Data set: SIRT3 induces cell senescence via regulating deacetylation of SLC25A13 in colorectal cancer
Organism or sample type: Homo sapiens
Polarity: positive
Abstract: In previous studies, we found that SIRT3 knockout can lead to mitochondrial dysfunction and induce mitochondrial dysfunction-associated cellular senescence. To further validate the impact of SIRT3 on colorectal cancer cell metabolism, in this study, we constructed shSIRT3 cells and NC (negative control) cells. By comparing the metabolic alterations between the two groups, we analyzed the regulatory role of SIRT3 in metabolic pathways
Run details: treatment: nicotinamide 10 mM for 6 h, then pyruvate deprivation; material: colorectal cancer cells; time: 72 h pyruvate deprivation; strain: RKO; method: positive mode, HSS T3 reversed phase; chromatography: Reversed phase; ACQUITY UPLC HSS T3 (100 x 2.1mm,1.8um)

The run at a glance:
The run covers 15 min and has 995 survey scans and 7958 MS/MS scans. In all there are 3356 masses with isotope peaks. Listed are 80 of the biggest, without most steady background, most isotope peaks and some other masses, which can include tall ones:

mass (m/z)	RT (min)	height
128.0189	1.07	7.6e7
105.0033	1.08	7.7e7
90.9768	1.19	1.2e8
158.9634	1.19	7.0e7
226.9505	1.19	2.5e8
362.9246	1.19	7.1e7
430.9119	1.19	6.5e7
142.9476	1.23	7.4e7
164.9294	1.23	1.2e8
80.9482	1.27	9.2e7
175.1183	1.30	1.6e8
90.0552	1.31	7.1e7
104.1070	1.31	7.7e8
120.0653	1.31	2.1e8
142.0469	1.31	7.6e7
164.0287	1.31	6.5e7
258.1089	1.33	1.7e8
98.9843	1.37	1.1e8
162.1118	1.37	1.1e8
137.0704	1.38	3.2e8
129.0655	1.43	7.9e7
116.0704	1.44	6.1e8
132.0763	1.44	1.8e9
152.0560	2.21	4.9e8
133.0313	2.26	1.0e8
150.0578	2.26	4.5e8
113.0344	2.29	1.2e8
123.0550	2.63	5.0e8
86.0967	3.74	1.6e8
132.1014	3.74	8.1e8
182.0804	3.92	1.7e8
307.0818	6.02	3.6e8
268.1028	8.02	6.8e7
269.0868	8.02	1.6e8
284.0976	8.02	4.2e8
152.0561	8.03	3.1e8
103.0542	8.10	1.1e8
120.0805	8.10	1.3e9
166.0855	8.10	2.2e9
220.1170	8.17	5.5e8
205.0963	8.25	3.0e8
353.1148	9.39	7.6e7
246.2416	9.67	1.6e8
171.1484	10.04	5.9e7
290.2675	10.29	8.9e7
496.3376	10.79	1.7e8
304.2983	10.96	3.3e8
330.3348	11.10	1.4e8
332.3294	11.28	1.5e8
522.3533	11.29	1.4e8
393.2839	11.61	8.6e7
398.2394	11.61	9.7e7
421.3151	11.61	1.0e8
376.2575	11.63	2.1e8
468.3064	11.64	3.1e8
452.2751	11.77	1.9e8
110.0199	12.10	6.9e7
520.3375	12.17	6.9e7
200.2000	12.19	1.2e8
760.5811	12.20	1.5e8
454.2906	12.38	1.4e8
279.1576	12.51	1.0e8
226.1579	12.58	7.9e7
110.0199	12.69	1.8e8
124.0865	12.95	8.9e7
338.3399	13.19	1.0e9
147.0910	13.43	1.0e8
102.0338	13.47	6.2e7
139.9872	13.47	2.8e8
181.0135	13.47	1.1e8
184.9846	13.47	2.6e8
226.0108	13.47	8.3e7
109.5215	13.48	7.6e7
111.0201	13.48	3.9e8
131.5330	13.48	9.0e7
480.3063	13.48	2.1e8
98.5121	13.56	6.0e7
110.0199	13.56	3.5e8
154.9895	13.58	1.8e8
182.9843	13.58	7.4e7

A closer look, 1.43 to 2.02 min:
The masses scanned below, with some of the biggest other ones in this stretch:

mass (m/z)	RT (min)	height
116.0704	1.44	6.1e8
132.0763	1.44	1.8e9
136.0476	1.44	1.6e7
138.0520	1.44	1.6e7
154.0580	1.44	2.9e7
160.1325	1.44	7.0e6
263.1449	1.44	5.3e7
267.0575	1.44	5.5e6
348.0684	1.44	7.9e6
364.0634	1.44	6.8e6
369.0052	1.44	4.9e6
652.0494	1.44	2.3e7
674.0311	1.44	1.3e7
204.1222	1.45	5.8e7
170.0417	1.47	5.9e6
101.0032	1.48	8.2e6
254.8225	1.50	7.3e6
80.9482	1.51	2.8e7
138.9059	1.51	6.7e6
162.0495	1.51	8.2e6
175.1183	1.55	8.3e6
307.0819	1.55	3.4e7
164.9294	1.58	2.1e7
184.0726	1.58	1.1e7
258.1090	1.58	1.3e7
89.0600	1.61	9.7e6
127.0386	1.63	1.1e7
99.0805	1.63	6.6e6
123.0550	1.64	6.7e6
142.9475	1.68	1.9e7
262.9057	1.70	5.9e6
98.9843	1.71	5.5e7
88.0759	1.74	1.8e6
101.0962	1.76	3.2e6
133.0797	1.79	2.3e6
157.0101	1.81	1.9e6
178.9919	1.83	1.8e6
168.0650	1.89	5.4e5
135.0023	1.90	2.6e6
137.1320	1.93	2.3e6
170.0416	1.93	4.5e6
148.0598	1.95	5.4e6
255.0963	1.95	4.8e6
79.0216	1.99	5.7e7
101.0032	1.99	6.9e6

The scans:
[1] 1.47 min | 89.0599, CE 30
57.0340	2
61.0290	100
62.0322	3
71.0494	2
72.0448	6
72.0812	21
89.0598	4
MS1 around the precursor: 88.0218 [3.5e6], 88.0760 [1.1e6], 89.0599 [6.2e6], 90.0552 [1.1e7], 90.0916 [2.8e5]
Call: Ion C4H9O2+, likely [M+H]+ of C4H8O2; structure open.
Assigned peaks: 89.0598 C4H9O2+ precursor | 61.0290 C2H5O2+ (loss of C2H4)
Possible structures for C4H8O2 [M+H]+ (probability): Ethyl acetate, CCOC(C)=O, p=41% | 2-methoxy-3-methyloxirane, COC1OC1C, p=5% | 2-methyloxetan-2-ol, CC1(O)CCO1, p=4% | not listed, p=50%

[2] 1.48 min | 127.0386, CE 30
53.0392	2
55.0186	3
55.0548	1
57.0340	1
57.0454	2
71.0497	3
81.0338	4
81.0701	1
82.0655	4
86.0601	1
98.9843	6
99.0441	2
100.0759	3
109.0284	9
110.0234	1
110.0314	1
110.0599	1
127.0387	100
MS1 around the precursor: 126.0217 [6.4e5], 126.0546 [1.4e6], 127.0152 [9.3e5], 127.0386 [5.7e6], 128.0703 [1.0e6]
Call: Composition C6H7O3+; not identified further.
Assigned peaks: 127.0387 C6H7O3+ precursor | 109.0284 C6H5O2+ (loss of H2O) | 99.0441 C5H7O2+ (loss of CO) | 81.0338 C5H5O+ (loss of CH2O2) | 71.0497 C4H7O+ (loss of C2O2) | 57.0340 C3H5O+ (loss of C3H2O2) | 55.0548 C4H7+ (loss of C2O3) | 55.0186 C3H3O+ (loss of C3H4O2) | 53.0392 C4H5+ (loss of C2H2O3)

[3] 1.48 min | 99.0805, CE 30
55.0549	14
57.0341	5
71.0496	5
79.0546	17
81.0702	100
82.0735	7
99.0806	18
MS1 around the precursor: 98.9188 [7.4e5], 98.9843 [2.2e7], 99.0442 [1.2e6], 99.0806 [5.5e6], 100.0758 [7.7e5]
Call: Ion C6H11O+, likely [M+H]+ of C6H10O; structure open. The spectrum may be mixed.
Assigned peaks: 99.0806 C6H11O+ precursor | 81.0702 C6H9+ (loss of H2O) | 71.0496 C4H7O+ (loss of C2H4) | 57.0341 C3H5O+ (loss of C3H6) | 55.0549 C4H7+ (loss of C2H4O)
Possible structures for C6H10O [M+H]+ (probability): Cyclohexanone, O=C1CCCCC1, p=25% | 3-methylcyclopentanone, CC1CCC(=O)C1, p=8% | 4-hexen-3-one, CC=CC(=O)CC, p=7% | not listed, p=60%

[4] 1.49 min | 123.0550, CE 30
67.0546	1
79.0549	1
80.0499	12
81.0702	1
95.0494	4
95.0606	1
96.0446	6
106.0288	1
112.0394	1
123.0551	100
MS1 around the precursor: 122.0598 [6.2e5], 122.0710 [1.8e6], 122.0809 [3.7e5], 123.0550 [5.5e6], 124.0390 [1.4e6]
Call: Composition C6H7N2O+; not identified further.
Assigned peaks: 123.0551 C6H7N2O+ precursor | 106.0288 C6H4NO+ (loss of NH3) | 96.0446 C5H6NO+ (loss of HCN) | 95.0606 C5H7N2+ (loss of CO) | 80.0499 C5H6N+ (loss of HNCO) | 67.0546 C5H7+ (loss of CN2O)

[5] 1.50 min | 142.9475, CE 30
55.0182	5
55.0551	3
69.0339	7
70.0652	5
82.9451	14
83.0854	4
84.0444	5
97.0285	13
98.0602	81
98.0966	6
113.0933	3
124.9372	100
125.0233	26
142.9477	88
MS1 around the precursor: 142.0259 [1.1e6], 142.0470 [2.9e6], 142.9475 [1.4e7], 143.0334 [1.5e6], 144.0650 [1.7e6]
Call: Precursor loses H2O to 124.9372.

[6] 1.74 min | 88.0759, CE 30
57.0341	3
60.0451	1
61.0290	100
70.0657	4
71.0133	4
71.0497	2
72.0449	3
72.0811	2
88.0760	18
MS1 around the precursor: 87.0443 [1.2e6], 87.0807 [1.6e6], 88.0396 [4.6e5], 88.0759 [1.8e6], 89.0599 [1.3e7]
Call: Best ion formula, uncertain: C4H10NO+. Much of the strong signal is not assigned to this ion.

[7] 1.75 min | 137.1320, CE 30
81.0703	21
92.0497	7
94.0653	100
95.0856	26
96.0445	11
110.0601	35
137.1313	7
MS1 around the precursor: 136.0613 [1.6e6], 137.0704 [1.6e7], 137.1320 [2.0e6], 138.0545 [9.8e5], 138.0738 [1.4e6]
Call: Best ion formula, uncertain: C10H17+. The spectrum may be mixed.

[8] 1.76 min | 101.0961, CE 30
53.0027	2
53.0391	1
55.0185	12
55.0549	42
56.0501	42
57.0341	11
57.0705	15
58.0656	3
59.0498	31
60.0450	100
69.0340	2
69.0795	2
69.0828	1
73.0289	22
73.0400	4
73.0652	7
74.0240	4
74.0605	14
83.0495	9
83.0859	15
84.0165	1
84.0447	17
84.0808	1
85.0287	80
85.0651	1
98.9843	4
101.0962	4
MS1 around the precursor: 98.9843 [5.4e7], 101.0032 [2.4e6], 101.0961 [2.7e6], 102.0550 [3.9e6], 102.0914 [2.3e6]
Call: Composition C6H13O+; not identified further. Much of the strong signal is not assigned to this ion. The spectrum may be mixed.

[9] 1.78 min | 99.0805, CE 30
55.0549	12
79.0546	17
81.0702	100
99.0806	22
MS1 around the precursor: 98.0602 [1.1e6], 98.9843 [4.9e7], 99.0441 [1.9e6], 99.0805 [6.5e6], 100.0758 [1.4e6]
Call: Ion C6H11O+, likely [M+H]+ of C6H10O; structure open. The spectrum may be mixed.
Assigned peaks: 99.0806 C6H11O+ precursor | 81.0702 C6H9+ (loss of H2O) | 55.0549 C4H7+ (loss of C2H4O)
Possible structures for C6H10O [M+H]+ (probability): Cyclohexanone, O=C1CCCCC1, p=25% | 3-methylcyclopentanone, CC1CCC(=O)C1, p=8% | 4-hexen-3-one, CC=CC(=O)CC, p=7% | not listed, p=60%

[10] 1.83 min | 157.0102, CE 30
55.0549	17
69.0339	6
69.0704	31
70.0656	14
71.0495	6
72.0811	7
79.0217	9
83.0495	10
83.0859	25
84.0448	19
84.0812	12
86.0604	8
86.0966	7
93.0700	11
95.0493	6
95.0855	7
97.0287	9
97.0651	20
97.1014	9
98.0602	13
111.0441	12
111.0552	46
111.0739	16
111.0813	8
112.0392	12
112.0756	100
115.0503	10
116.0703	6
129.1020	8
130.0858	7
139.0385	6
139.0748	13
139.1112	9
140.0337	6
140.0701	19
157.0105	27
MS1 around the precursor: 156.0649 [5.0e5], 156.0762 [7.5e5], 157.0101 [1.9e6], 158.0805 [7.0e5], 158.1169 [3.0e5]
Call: Unknown.

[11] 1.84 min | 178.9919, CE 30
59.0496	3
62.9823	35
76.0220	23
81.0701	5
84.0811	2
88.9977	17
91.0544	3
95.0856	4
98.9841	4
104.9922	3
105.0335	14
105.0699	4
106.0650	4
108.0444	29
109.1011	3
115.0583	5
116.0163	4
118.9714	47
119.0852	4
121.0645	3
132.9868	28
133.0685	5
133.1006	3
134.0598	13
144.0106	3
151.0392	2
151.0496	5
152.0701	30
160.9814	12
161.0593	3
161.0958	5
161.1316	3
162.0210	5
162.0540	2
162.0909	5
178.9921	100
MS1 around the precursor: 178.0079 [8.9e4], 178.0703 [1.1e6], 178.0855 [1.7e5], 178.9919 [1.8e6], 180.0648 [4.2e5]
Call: Precursor loses H2O to 160.9814, CH2O2 to 132.9868, C2H4O2 to 118.9714.

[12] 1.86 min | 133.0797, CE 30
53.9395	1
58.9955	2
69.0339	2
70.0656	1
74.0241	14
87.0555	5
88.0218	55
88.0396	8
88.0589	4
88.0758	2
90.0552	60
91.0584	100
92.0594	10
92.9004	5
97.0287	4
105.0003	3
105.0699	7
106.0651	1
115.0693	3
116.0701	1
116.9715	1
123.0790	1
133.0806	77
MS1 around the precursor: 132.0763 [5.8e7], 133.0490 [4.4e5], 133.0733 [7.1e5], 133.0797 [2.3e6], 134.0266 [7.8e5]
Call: Composition C4H10N3O2+; not identified further. The selected precursor is its M+1 isotope peak.

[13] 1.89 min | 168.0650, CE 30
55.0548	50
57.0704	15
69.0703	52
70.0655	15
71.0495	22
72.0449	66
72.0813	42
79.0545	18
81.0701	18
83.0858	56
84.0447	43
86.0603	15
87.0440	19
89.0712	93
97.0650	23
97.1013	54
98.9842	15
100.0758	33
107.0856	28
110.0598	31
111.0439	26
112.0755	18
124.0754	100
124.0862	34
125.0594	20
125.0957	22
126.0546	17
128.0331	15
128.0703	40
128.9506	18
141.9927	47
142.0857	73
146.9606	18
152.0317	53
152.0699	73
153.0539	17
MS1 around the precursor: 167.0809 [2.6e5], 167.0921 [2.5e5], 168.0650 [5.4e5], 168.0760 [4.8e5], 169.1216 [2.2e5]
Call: Composition C8H10NO3+; not identified further. Another ion of the same compound would help confirm this. The spectrum may be mixed.

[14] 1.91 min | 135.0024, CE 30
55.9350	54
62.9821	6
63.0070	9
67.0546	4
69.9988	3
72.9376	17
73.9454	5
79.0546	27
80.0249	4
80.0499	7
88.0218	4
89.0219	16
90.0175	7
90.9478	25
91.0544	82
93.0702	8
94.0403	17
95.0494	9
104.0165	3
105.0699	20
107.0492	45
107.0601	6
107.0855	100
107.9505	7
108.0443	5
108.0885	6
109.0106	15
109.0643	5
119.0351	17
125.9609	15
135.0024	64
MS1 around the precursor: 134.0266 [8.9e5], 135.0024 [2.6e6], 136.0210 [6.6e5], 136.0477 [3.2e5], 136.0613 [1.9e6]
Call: Unknown.

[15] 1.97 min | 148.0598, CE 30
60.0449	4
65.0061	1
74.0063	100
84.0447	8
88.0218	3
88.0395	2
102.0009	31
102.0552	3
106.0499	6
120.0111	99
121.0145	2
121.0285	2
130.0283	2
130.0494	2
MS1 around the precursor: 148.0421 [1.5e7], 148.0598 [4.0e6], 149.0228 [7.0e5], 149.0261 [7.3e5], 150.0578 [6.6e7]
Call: Composition C5H10NO4+; not identified further. Much of the strong signal is not assigned to this ion. The spectrum may be mixed.

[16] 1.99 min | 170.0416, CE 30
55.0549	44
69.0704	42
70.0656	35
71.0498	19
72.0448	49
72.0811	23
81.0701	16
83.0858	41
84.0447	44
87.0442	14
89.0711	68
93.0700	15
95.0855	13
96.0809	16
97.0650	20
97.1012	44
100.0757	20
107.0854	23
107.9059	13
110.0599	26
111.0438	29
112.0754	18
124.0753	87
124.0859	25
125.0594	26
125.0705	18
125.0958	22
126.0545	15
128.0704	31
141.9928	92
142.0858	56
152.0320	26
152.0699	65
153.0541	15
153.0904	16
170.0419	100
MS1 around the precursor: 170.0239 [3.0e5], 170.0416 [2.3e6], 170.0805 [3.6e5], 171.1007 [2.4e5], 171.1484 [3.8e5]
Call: Composition C5H9NNaO4+; not identified further. This scan alone may not settle the call.

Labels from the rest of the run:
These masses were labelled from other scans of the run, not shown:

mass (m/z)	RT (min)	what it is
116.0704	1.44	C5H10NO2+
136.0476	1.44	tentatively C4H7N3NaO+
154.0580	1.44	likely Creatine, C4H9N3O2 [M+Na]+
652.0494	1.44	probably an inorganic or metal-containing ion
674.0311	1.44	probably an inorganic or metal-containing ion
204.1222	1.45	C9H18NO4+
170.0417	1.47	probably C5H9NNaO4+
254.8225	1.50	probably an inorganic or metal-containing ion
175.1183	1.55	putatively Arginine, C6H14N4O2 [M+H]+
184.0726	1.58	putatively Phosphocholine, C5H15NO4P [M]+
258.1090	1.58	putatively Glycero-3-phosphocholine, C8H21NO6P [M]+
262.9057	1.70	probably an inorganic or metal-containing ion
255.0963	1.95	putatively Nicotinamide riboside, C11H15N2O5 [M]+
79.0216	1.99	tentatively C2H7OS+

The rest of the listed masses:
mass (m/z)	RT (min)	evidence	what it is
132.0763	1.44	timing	probably [M+H]+ of the molecule that gives 154.0580 (likely Creatine)
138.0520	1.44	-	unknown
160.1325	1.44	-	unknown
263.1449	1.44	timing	probably [2M+H]+ of the molecule that gives 154.0580 (likely Creatine)
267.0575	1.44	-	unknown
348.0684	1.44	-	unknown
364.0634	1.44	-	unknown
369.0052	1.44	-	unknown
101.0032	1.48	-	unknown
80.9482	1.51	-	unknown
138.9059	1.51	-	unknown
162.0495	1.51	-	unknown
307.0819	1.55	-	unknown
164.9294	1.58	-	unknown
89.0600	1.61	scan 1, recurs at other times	probably C4H8O2 [M+H]+ (perhaps background, or a peak's tail)
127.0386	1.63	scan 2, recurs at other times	C6H7O3+ (perhaps background, or a peak's tail)
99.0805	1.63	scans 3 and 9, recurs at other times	probably C6H10O [M+H]+ (the spectrum may be mixed) (perhaps background, or a peak's tail)
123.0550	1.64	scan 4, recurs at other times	C6H7N2O+ (perhaps background, or a peak's tail)
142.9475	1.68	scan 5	unknown
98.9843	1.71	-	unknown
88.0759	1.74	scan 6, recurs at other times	tentatively C4H10NO+ (the spectrum may be mixed) (perhaps background, or a peak's tail)
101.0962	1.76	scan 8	probably C6H13O+ (the spectrum may be mixed)
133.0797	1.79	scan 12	perhaps an isotope peak of C4H10N3O2+
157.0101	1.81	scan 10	unknown
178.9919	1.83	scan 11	unknown
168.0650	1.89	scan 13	probably C8H10NO3+ (the spectrum may be mixed)
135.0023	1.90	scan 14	unknown
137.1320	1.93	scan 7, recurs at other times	tentatively C10H17+ (the spectrum may be mixed) (perhaps background, or a peak's tail)
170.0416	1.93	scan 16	probably C5H9NNaO4+
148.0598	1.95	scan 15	probably C5H10NO4+ (the spectrum may be mixed)
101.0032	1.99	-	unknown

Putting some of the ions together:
- At 1.44 min, 3 masses probably come from one molecule, likely Creatine (C4H9N3O2): 154.0580 [M+Na]+, 132.0763 [M+H]+ and 263.1449 [2M+H]+.